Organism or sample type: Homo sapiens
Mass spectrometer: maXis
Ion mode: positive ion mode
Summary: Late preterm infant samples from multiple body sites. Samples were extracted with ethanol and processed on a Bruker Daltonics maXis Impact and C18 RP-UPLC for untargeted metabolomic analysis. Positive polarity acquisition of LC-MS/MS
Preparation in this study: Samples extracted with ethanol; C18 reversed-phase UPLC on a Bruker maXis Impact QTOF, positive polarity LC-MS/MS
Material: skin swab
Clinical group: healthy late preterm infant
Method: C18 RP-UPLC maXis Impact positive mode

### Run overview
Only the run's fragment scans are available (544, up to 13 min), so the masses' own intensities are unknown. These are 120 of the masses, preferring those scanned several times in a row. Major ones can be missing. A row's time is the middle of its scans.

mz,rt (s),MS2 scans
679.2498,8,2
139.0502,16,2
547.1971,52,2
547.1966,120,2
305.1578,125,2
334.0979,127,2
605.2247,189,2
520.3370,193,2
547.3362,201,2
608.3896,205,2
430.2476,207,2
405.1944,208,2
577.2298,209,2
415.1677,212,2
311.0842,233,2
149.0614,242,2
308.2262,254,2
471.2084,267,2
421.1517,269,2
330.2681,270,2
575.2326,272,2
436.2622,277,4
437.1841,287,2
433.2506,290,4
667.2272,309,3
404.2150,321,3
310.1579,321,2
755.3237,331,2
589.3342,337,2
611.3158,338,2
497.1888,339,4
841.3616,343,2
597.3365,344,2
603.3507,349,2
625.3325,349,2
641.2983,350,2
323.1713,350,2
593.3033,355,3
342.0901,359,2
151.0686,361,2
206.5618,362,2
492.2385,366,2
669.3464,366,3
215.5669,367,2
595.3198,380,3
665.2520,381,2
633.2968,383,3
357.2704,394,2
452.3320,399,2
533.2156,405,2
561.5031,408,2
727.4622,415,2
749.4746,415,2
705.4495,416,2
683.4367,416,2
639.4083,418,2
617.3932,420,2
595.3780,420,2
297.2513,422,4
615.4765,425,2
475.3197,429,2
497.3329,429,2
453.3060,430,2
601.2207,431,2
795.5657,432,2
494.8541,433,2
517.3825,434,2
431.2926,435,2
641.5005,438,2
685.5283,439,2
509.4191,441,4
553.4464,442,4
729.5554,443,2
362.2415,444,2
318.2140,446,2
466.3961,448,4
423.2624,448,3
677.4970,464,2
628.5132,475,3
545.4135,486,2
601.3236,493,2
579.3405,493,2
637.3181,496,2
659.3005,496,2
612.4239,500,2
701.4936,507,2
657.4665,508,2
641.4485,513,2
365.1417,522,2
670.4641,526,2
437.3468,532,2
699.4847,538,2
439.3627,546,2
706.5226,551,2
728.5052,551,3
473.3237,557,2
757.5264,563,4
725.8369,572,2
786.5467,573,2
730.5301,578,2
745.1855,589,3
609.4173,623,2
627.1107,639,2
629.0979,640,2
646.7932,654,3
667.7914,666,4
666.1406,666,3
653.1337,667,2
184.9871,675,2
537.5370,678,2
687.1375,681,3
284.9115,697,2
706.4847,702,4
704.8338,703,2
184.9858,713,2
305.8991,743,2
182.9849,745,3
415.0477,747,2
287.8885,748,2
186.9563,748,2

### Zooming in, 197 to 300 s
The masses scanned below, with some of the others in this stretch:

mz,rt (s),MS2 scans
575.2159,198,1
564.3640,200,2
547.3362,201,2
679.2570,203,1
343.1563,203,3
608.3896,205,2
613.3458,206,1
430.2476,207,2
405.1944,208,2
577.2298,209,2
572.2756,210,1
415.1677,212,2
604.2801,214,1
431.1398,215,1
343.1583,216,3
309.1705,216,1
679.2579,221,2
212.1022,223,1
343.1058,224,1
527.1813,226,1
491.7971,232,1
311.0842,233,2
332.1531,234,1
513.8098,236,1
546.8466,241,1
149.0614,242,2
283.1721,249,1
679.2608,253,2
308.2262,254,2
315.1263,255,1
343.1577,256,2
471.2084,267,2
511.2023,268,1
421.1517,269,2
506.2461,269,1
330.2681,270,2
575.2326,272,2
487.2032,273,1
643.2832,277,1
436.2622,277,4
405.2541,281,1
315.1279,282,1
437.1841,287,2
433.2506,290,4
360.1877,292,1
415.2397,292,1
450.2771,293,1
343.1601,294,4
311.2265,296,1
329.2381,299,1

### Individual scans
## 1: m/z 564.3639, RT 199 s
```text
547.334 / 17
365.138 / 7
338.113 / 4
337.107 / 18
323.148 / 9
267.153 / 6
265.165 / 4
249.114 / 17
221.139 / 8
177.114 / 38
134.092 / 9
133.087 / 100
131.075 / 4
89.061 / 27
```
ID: Level 3: C24H50O13 | [M+NH4]+ | dodecaethylene glycol or isomer | OCCOCCOCCOCCOCCOCCOCCOCCOCCOCCOCCOCCO.
Annotated peaks: 89.061 C4H9O2+ | 133.087 C6H13O3+ | 177.114 C8H17O4+ | 221.139 C10H21O5+ | 265.165 C12H25O6+ | 547.334 C24H51O13+ (loss of NH3)

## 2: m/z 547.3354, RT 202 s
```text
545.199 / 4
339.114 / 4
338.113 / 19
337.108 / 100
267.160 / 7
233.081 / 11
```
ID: Appears at about the same time as scan 1, and together they fit one molecule, C24H50O13, as [M+NH4]+ there and [M+H]+ here. That would make the ion C24H51O13+.

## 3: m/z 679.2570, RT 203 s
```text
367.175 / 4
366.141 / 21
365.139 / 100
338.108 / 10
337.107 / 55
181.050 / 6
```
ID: Best ion formula, uncertain: C38H40NaO10+. This ion alone may not settle the call. (p = 0.71).
Annotated peaks: 181.050 C9H9O4+

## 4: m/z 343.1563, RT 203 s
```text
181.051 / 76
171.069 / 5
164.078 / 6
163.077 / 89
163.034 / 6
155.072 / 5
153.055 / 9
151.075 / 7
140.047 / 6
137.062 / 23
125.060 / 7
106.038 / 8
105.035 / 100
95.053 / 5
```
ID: Best ion formula, uncertain: C20H23O5+. (p = 0.70).
Candidates for C20H22O5 [M+H]+, with the chance of each: 13% Di(propylene glycol) dibenzoate, CC(COCC(C)OC(=O)c1ccccc1)OC(=O)c1ccccc1 | 7% 2-(2-benzoyloxypropoxy)propyl benzoate, CC(COC(=O)c1ccccc1)OCC(C)OC(=O)c1ccccc1 | 80% something else
Annotated peaks: 105.035 C7H5O+ | 125.060 C7H9O2+ | 151.075 C9H11O2+ | 153.055 C8H9O3+ | 155.072 C8H11O3+ | 163.077 C10H11O2+ | 181.051 C9H9O4+

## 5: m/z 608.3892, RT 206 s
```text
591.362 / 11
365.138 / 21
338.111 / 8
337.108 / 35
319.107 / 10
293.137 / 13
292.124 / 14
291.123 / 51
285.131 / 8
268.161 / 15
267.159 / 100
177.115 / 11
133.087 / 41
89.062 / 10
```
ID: Tentatively HO-PEG13-OH, OCCOCCOCCOCCOCCOCCOCCOCCOCCOCCOCCOCCOCCO (C26H54O14, [M+NH4]+). (p = 0.66).
Candidates for C26H54O14 [M+NH4]+, with the chance of each: 66% HO-PEG13-OH, OCCOCCOCCOCCOCCOCCOCCOCCOCCOCCOCCOCCOCCO | 34% something else
Annotated peaks: 133.087 C6H13O3+ | 267.159 C15H23O4+ | 291.123 C16H19O5+ | 293.137 C16H21O5+ | 591.362 C26H55O14+ (loss of NH3)

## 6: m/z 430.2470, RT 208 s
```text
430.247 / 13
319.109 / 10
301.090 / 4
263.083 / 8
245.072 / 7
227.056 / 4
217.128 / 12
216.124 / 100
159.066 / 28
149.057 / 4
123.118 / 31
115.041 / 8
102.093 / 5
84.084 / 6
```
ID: [M+H]+ of C21H35NO8, probably COC(=O)CCC(=O)OCCN1C(C)(C)CC(OC(=O)CCC(=O)OC)CC1(C)C. (p = 0.76).
Candidates for C21H35NO8 [M+H]+, with the chance of each: 76% COC(=O)CCC(=O)OCCN1C(C)(C)CC(OC(=O)CCC(=O)OC)CC1(C)C | 24% something else
Annotated peaks: 102.093 C5H12NO+ | 115.041 C5H7O3+ (piece *C(=O)CCC(=O)OC) | 123.118 C9H15+ | 159.066 C7H11O4+ (piece *CCOC(=O)CCC(=O)OC) | 216.124 C10H18NO4+ | 227.056 C10H11O6+ | 301.090 C13H17O8+ | 430.247 precursor

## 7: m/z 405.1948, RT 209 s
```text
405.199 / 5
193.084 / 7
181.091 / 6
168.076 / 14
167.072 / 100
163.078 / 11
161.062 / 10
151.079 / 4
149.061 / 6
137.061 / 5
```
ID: Likely formula C22H28O7 ([M+H]+, ion C22H29O7+). (p = 0.70).
Candidates, with the chance of each: 9% COc1cc(CCC(=O)CC(O)CCc2cc(OC)c(O)c(OC)c2)ccc1O as [M+H]+ | 4% 5,5'-Dimethoxysecoisolariciresinol, COc1cc(CC(CO)C(CO)Cc2cc(OC)c(O)c(OC)c2)cc(OC)c1O as [M+H-H2O]+ | 4% COc1cc(CC(O)C(O)CC(O)CCc2cc(OC)c(O)c(OC)c2)ccc1O as [M+H-H2O]+ | 83% something else
Annotated peaks: 137.061 C8H9O2+ | 149.061 C9H9O2+ | 163.078 C10H11O2+ | 167.072 C9H11O3+ | 193.084 C11H13O3+

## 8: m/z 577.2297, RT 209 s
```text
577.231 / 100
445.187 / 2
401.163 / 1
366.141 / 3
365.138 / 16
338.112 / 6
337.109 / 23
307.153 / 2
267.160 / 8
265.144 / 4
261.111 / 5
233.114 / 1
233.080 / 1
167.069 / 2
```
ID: Best ion formula, uncertain: C27H38NaO12+. (p = 0.58).
Candidates for C27H38O12 [M+Na]+, with the chance of each: 44% Ssioriside, COc1cc(CC(CO)C(COC2OCC(O)C(O)C2O)Cc2cc(OC)c(O)c(OC)c2)cc(OC)c1O | 56% something else
Annotated peaks: 233.114 C12H18NaO3+ | 267.160 C15H23O4+ | 577.231 precursor

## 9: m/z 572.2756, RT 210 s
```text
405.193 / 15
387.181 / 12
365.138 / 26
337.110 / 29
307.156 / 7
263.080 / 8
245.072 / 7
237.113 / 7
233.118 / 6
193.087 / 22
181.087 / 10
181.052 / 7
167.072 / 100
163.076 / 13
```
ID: [M+NH4]+ of C27H38O12; a weak lead is Ssioriside, COc1cc(CC(CO)C(COC2OCC(O)C(O)C2O)Cc2cc(OC)c(O)c(OC)c2)cc(OC)c1O or something close to it. (p = 0.51).
Candidates for C27H38O12 [M+NH4]+, with the chance of each: 37% Ssioriside, COc1cc(CC(CO)C(COC2OCC(O)C(O)C2O)Cc2cc(OC)c(O)c(OC)c2)cc(OC)c1O | 63% something else
Annotated peaks: 163.076 C10H11O2+ | 167.072 C9H11O3+ | 181.087 C10H13O3+ | 193.087 C11H13O3+ | 233.118 C14H17O3+ | 237.113 C13H17O4+ | 307.156 C17H23O5+ | 337.110 C13H21O10+

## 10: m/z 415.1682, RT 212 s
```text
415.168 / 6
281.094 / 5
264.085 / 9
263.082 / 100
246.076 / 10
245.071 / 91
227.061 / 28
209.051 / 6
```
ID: Best ion formula, uncertain: C30H23O2+. Possibly formed in the source. Much of the strong signal is not assigned to this ion.

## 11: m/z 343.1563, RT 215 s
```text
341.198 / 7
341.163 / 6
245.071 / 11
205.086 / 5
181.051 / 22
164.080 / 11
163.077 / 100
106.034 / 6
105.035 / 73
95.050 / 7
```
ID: Tentatively Di(propylene glycol) dibenzoate, CC(COCC(C)OC(=O)c1ccccc1)OC(=O)c1ccccc1 (C20H22O5, [M+H]+). (p = 0.59).
Candidates for C20H22O5 [M+H]+, with the chance of each: 59% Di(propylene glycol) dibenzoate, CC(COCC(C)OC(=O)c1ccccc1)OC(=O)c1ccccc1 | 11% 2-(2-benzoyloxypropoxy)propyl benzoate, CC(COC(=O)c1ccccc1)OCC(C)OC(=O)c1ccccc1 | 10% 3-(3-benzoyloxypropoxy)propyl benzoate, O=C(OCCCOCCCOC(=O)c1ccccc1)c1ccccc1 | 9% 2-(1-benzoyloxypropan-2-yloxy)propyl benzoate, CC(COC(=O)c1ccccc1)OC(C)COC(=O)c1ccccc1 | 11% something else
Annotated peaks: 95.050 C6H7O+ | 105.035 C7H5O+ | 163.077 C10H11O2+ | 181.051 C9H9O4+ | 205.086 C12H13O3+

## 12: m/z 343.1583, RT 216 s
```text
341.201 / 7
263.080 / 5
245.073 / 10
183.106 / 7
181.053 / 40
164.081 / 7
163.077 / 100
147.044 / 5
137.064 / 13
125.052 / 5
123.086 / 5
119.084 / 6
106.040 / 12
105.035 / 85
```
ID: [M+H]+ of C20H22O5; probably Di(propylene glycol) dibenzoate, CC(COCC(C)OC(=O)c1ccccc1)OC(=O)c1ccccc1 or a near isomer. A better scan would help confirm this. (p = 0.77).
Candidates for C20H22O5 [M+H]+, with the chance of each: 39% Di(propylene glycol) dibenzoate, CC(COCC(C)OC(=O)c1ccccc1)OC(=O)c1ccccc1 | 12% 2-(2-benzoyloxypropoxy)propyl benzoate, CC(COC(=O)c1ccccc1)OCC(C)OC(=O)c1ccccc1 | 6% 3-(3-benzoyloxypropoxy)propyl benzoate, O=C(OCCCOCCCOC(=O)c1ccccc1)c1ccccc1 | 3% 2-(1-benzoyloxypropan-2-yloxy)propyl benzoate, CC(COC(=O)c1ccccc1)OC(C)COC(=O)c1ccccc1 | 40% something else
Annotated peaks: 105.035 C7H5O+ | 119.084 C9H11+ | 147.044 C9H7O2+ | 163.077 C10H11O2+

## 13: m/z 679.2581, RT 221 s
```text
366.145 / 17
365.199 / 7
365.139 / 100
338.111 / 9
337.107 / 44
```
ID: Best ion formula, uncertain: C38H40NaO10+. This ion alone may not settle the call. (p = 0.71).
Annotated peaks: 365.199 C20H29O6+

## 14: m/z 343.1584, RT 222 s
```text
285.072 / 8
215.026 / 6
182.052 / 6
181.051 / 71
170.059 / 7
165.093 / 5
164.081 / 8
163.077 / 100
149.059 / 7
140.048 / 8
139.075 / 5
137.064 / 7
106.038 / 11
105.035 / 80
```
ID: Likely formula C20H22O5 ([M+H]+, ion C20H23O5+). A better scan would help confirm this. (p = 0.80).
Candidates for C20H22O5 [M+H]+, with the chance of each: 26% Di(propylene glycol) dibenzoate, CC(COCC(C)OC(=O)c1ccccc1)OC(=O)c1ccccc1 | 4% 3-(3-benzoyloxypropoxy)propyl benzoate, O=C(OCCCOCCCOC(=O)c1ccccc1)c1ccccc1 | 70% something else
Annotated peaks: 105.035 C7H5O+ | 139.075 C8H11O2+ | 149.059 C9H9O2+ | 163.077 C10H11O2+ | 165.093 C10H13O2+ | 181.051 C9H9O4+

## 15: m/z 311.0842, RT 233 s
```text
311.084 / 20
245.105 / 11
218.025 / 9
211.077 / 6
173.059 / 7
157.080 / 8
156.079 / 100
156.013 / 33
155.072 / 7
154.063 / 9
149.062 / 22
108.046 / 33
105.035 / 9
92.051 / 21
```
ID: [M+H]+ of C12H14N4O4S; a weak lead is Sulfadimethoxine, COc1cc(NS(=O)(=O)c2ccc(N)cc2)nc(OC)n1 or something close to it. A better scan would help confirm this. (p = 0.52).
Candidates for C12H14N4O4S [M+H]+, with the chance of each: 20% Sulfadimethoxine, COc1cc(NS(=O)(=O)c2ccc(N)cc2)nc(OC)n1 | 6% Sulfadoxine, COc1ncnc(NS(=O)(=O)c2ccc(N)cc2)c1OC | 74% something else
Annotated peaks: 92.051 C6H6N+ | 105.035 C7H5O+ | 155.072 C8H11O3+ | 156.013 C6H6NO2S+ | 245.105 C12H13N4O2+ (loss of H2O2S) | 311.084 precursor

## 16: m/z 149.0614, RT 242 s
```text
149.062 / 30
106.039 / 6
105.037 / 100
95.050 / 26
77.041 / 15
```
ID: Best ion formula, uncertain: C9H9O2+. A better scan would help confirm this. Much of the strong signal is not assigned to this ion.

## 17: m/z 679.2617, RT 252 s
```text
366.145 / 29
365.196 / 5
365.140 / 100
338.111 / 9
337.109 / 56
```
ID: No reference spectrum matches. Formula candidates: C33H43O15+ 0.47.

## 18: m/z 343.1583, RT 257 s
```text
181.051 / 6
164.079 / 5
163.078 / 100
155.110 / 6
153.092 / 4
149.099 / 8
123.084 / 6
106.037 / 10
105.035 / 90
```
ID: Ion formula C20H23O5+; adduct and structure open. A better scan would help confirm this. Much of the strong signal is not assigned to this ion.

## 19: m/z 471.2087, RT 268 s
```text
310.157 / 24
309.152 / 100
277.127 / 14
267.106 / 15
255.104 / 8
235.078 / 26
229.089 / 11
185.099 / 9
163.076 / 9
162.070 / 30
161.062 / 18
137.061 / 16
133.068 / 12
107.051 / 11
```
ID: Best ion formula, uncertain: C26H31O8+.

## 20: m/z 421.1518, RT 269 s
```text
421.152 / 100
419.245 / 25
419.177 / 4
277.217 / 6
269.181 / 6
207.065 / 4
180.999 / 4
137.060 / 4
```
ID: Best ion formula, uncertain: C19H26NaO9+. A better scan would help confirm this.

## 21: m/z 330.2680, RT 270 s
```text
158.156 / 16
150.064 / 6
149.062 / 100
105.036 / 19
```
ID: Likely formula C18H35NO4 ([M+H]+, ion C18H36NO4+). A better scan would help confirm this. (p = 0.74).
Annotated peaks: 105.036 C7H5O+ | 149.062 C9H9O2+ | 158.156 C9H20NO+

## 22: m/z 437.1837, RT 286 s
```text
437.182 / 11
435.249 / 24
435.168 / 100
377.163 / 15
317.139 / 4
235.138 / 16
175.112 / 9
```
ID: Best ion formula, uncertain: C20H30NaO9+. A better scan would help confirm this. Much of the strong signal is not assigned to this ion.

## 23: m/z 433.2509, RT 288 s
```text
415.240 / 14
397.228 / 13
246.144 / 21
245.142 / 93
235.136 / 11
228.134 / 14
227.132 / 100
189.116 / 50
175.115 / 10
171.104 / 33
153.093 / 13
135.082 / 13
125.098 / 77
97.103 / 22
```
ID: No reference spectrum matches. No formula scored well. Losses from the precursor: H2O to 415.240, 2 H2O to 397.228. Low-mass fragments fit 125.098 C8H13O+, 97.103 C7H13+.

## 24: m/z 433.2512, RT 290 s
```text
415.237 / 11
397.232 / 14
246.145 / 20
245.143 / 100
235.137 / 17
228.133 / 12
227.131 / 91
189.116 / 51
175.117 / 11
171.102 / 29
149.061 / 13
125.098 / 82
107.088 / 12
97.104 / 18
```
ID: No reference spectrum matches. No formula scored well. Losses from the precursor: H2O to 415.237, 2 H2O to 397.232. Low-mass fragments fit 125.098 C8H13O+.

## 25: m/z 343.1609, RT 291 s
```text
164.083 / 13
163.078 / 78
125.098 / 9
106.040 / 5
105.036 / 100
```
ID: Best ion formula, uncertain: C20H24ClN2O+. A better scan would help confirm this. (p = 0.61).
Annotated peaks: 125.098 C8H13O+

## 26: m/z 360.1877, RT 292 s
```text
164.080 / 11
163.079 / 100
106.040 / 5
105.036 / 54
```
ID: Best ion formula, uncertain: C20H27ClN3O+. This ion alone may not settle the call. Much of the strong signal is not assigned to this ion.

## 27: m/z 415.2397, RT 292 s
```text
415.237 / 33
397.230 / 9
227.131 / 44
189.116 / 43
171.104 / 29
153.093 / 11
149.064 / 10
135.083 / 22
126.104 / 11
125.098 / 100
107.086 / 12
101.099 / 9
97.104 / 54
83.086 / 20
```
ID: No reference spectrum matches. No formula scored well. Low-mass fragments fit 125.098 C8H13O+, 107.086 C8H11+, 83.086 C6H11+.

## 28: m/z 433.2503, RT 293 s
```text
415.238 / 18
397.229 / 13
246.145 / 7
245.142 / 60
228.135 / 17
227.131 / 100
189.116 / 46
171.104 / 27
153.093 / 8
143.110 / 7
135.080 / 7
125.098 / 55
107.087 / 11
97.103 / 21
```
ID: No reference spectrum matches. No formula scored well. Losses from the precursor: H2O to 415.238, 2 H2O to 397.229. Low-mass fragments fit 125.098 C8H13O+, 107.087 C8H11+, 97.103 C7H13+.

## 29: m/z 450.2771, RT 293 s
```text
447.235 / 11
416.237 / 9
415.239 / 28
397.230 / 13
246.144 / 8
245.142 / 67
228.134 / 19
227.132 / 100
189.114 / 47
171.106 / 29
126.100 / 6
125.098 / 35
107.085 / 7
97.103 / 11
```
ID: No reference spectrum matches. No formula scored well. Losses from the precursor: H2O + NH3 to 415.239. Low-mass fragments fit 97.103 C7H13+.

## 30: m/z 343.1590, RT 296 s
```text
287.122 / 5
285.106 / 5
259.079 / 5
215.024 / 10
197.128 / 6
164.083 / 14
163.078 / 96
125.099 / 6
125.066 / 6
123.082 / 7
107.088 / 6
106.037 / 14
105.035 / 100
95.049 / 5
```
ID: Best ion formula, uncertain: C20H24ClN2O+. A better scan would help confirm this. (p = 0.68).
Annotated peaks: 95.049 C6H7O+ | 105.035 C7H5O+ | 123.082 C8H11O+ | 215.024 C13H8ClO+ | 285.106 C18H18ClO+ (loss of C2H6N2) | 287.122 C18H20ClO+ (loss of C2H4N2)

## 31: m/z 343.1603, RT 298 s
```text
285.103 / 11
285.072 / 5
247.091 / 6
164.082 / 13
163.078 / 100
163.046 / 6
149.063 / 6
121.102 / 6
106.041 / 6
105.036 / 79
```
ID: Best ion formula, uncertain: C20H24ClN2O+. A better scan would help confirm this. (p = 0.66).
Annotated peaks: 121.102 C9H13+ | 247.091 C15H16ClO+ (loss of C5H8N2) | 285.103 C18H18ClO+ (loss of C2H6N2)

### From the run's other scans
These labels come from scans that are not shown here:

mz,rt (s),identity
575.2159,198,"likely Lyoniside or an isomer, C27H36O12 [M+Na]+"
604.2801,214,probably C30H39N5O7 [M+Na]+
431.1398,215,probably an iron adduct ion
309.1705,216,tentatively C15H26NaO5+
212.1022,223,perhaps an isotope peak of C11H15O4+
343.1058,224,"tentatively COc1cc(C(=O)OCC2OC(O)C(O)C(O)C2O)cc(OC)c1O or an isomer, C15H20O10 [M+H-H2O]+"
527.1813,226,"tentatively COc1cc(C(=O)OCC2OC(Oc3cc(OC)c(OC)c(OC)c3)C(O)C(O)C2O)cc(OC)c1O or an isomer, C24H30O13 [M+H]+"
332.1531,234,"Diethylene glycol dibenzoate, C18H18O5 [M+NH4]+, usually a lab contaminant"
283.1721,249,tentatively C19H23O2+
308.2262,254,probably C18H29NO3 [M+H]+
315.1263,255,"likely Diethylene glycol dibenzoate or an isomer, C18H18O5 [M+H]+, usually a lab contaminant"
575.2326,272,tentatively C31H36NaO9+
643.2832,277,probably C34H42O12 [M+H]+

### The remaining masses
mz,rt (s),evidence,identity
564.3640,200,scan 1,"tentatively dodecaethylene glycol or an isomer, C24H50O13 [M+NH4]+, usually a lab contaminant"
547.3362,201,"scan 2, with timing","probably [M+H]+ of the molecule that gives 564.3640 (tentatively dodecaethylene glycol or an isomer), usually a lab contaminant"
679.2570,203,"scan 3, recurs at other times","tentatively C38H40NaO10+ (perhaps background, or a peak's tail)"
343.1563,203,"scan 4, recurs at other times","tentatively C20H23O5+ (perhaps background, or a peak's tail)"
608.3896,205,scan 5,"tentatively HO-PEG13-OH, C26H54O14 [M+NH4]+, usually a lab contaminant"
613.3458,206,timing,"probably [M+Na]+ of the molecule that gives 608.3896 (tentatively HO-PEG13-OH), usually a lab contaminant"
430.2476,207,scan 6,"likely COC(=O)CCC(=O)OCCN1C(C)(C)CC(OC(=O)CCC(=O)OC)CC1(C)C, C21H35NO8 [M+H]+, usually a lab contaminant"
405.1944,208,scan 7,probably C22H28O7 [M+H]+
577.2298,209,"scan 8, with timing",probably [M+Na]+ of the molecule that gives 572.2756 (tentatively Ssioriside or an isomer)
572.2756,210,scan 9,"tentatively Ssioriside or an isomer, C27H38O12 [M+NH4]+"
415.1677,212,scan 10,tentatively C30H23O2+ (the spectrum may be mixed)
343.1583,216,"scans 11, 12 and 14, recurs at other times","likely Di(propylene glycol) dibenzoate or an isomer, C20H22O5 [M+H]+, usually a lab contaminant (perhaps background, or a peak's tail)"
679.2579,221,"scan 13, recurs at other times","tentatively C38H40NaO10+ (perhaps background, or a peak's tail)"
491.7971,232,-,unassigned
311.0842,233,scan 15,"tentatively Sulfadimethoxine or an isomer, C12H14N4O4S [M+H]+, often an added standard"
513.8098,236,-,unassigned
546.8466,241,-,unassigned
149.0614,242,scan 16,tentatively C9H9O2+ (the spectrum may be mixed)
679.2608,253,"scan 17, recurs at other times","unassigned (perhaps background, or a peak's tail)"
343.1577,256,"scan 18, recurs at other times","probably C20H23O5+ (the spectrum may be mixed) (perhaps background, or a peak's tail)"
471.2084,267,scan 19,tentatively C26H31O8+
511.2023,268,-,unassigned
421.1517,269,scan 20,tentatively C19H26NaO9+
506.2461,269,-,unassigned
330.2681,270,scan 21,probably C18H35NO4 [M+H]+
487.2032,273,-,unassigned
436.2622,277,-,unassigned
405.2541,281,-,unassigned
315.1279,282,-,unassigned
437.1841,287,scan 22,tentatively C20H30NaO9+ (the spectrum may be mixed)
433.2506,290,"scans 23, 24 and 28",unassigned
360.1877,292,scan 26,tentatively C20H27ClN3O+ (the spectrum may be mixed)
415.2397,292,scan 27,unassigned
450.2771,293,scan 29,unassigned
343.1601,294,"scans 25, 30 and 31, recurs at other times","tentatively C20H24ClN2O+ (perhaps background, or a peak's tail)"
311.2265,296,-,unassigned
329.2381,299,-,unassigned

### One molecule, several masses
- At 200 s, 2 masses probably come from one molecule, tentatively dodecaethylene glycol or an isomer (C24H50O13), usually a lab contaminant: 564.3640 [M+NH4]+ and 547.3362 [M+H]+.
- At 205 s, 2 masses probably come from one molecule, tentatively HO-PEG13-OH (C26H54O14), usually a lab contaminant: 608.3896 [M+NH4]+ and 613.3458 [M+Na]+.
- At 210 s, 2 masses probably come from one molecule, tentatively Ssioriside or an isomer (C27H38O12): 572.2756 [M+NH4]+ and 577.2298 [M+Na]+.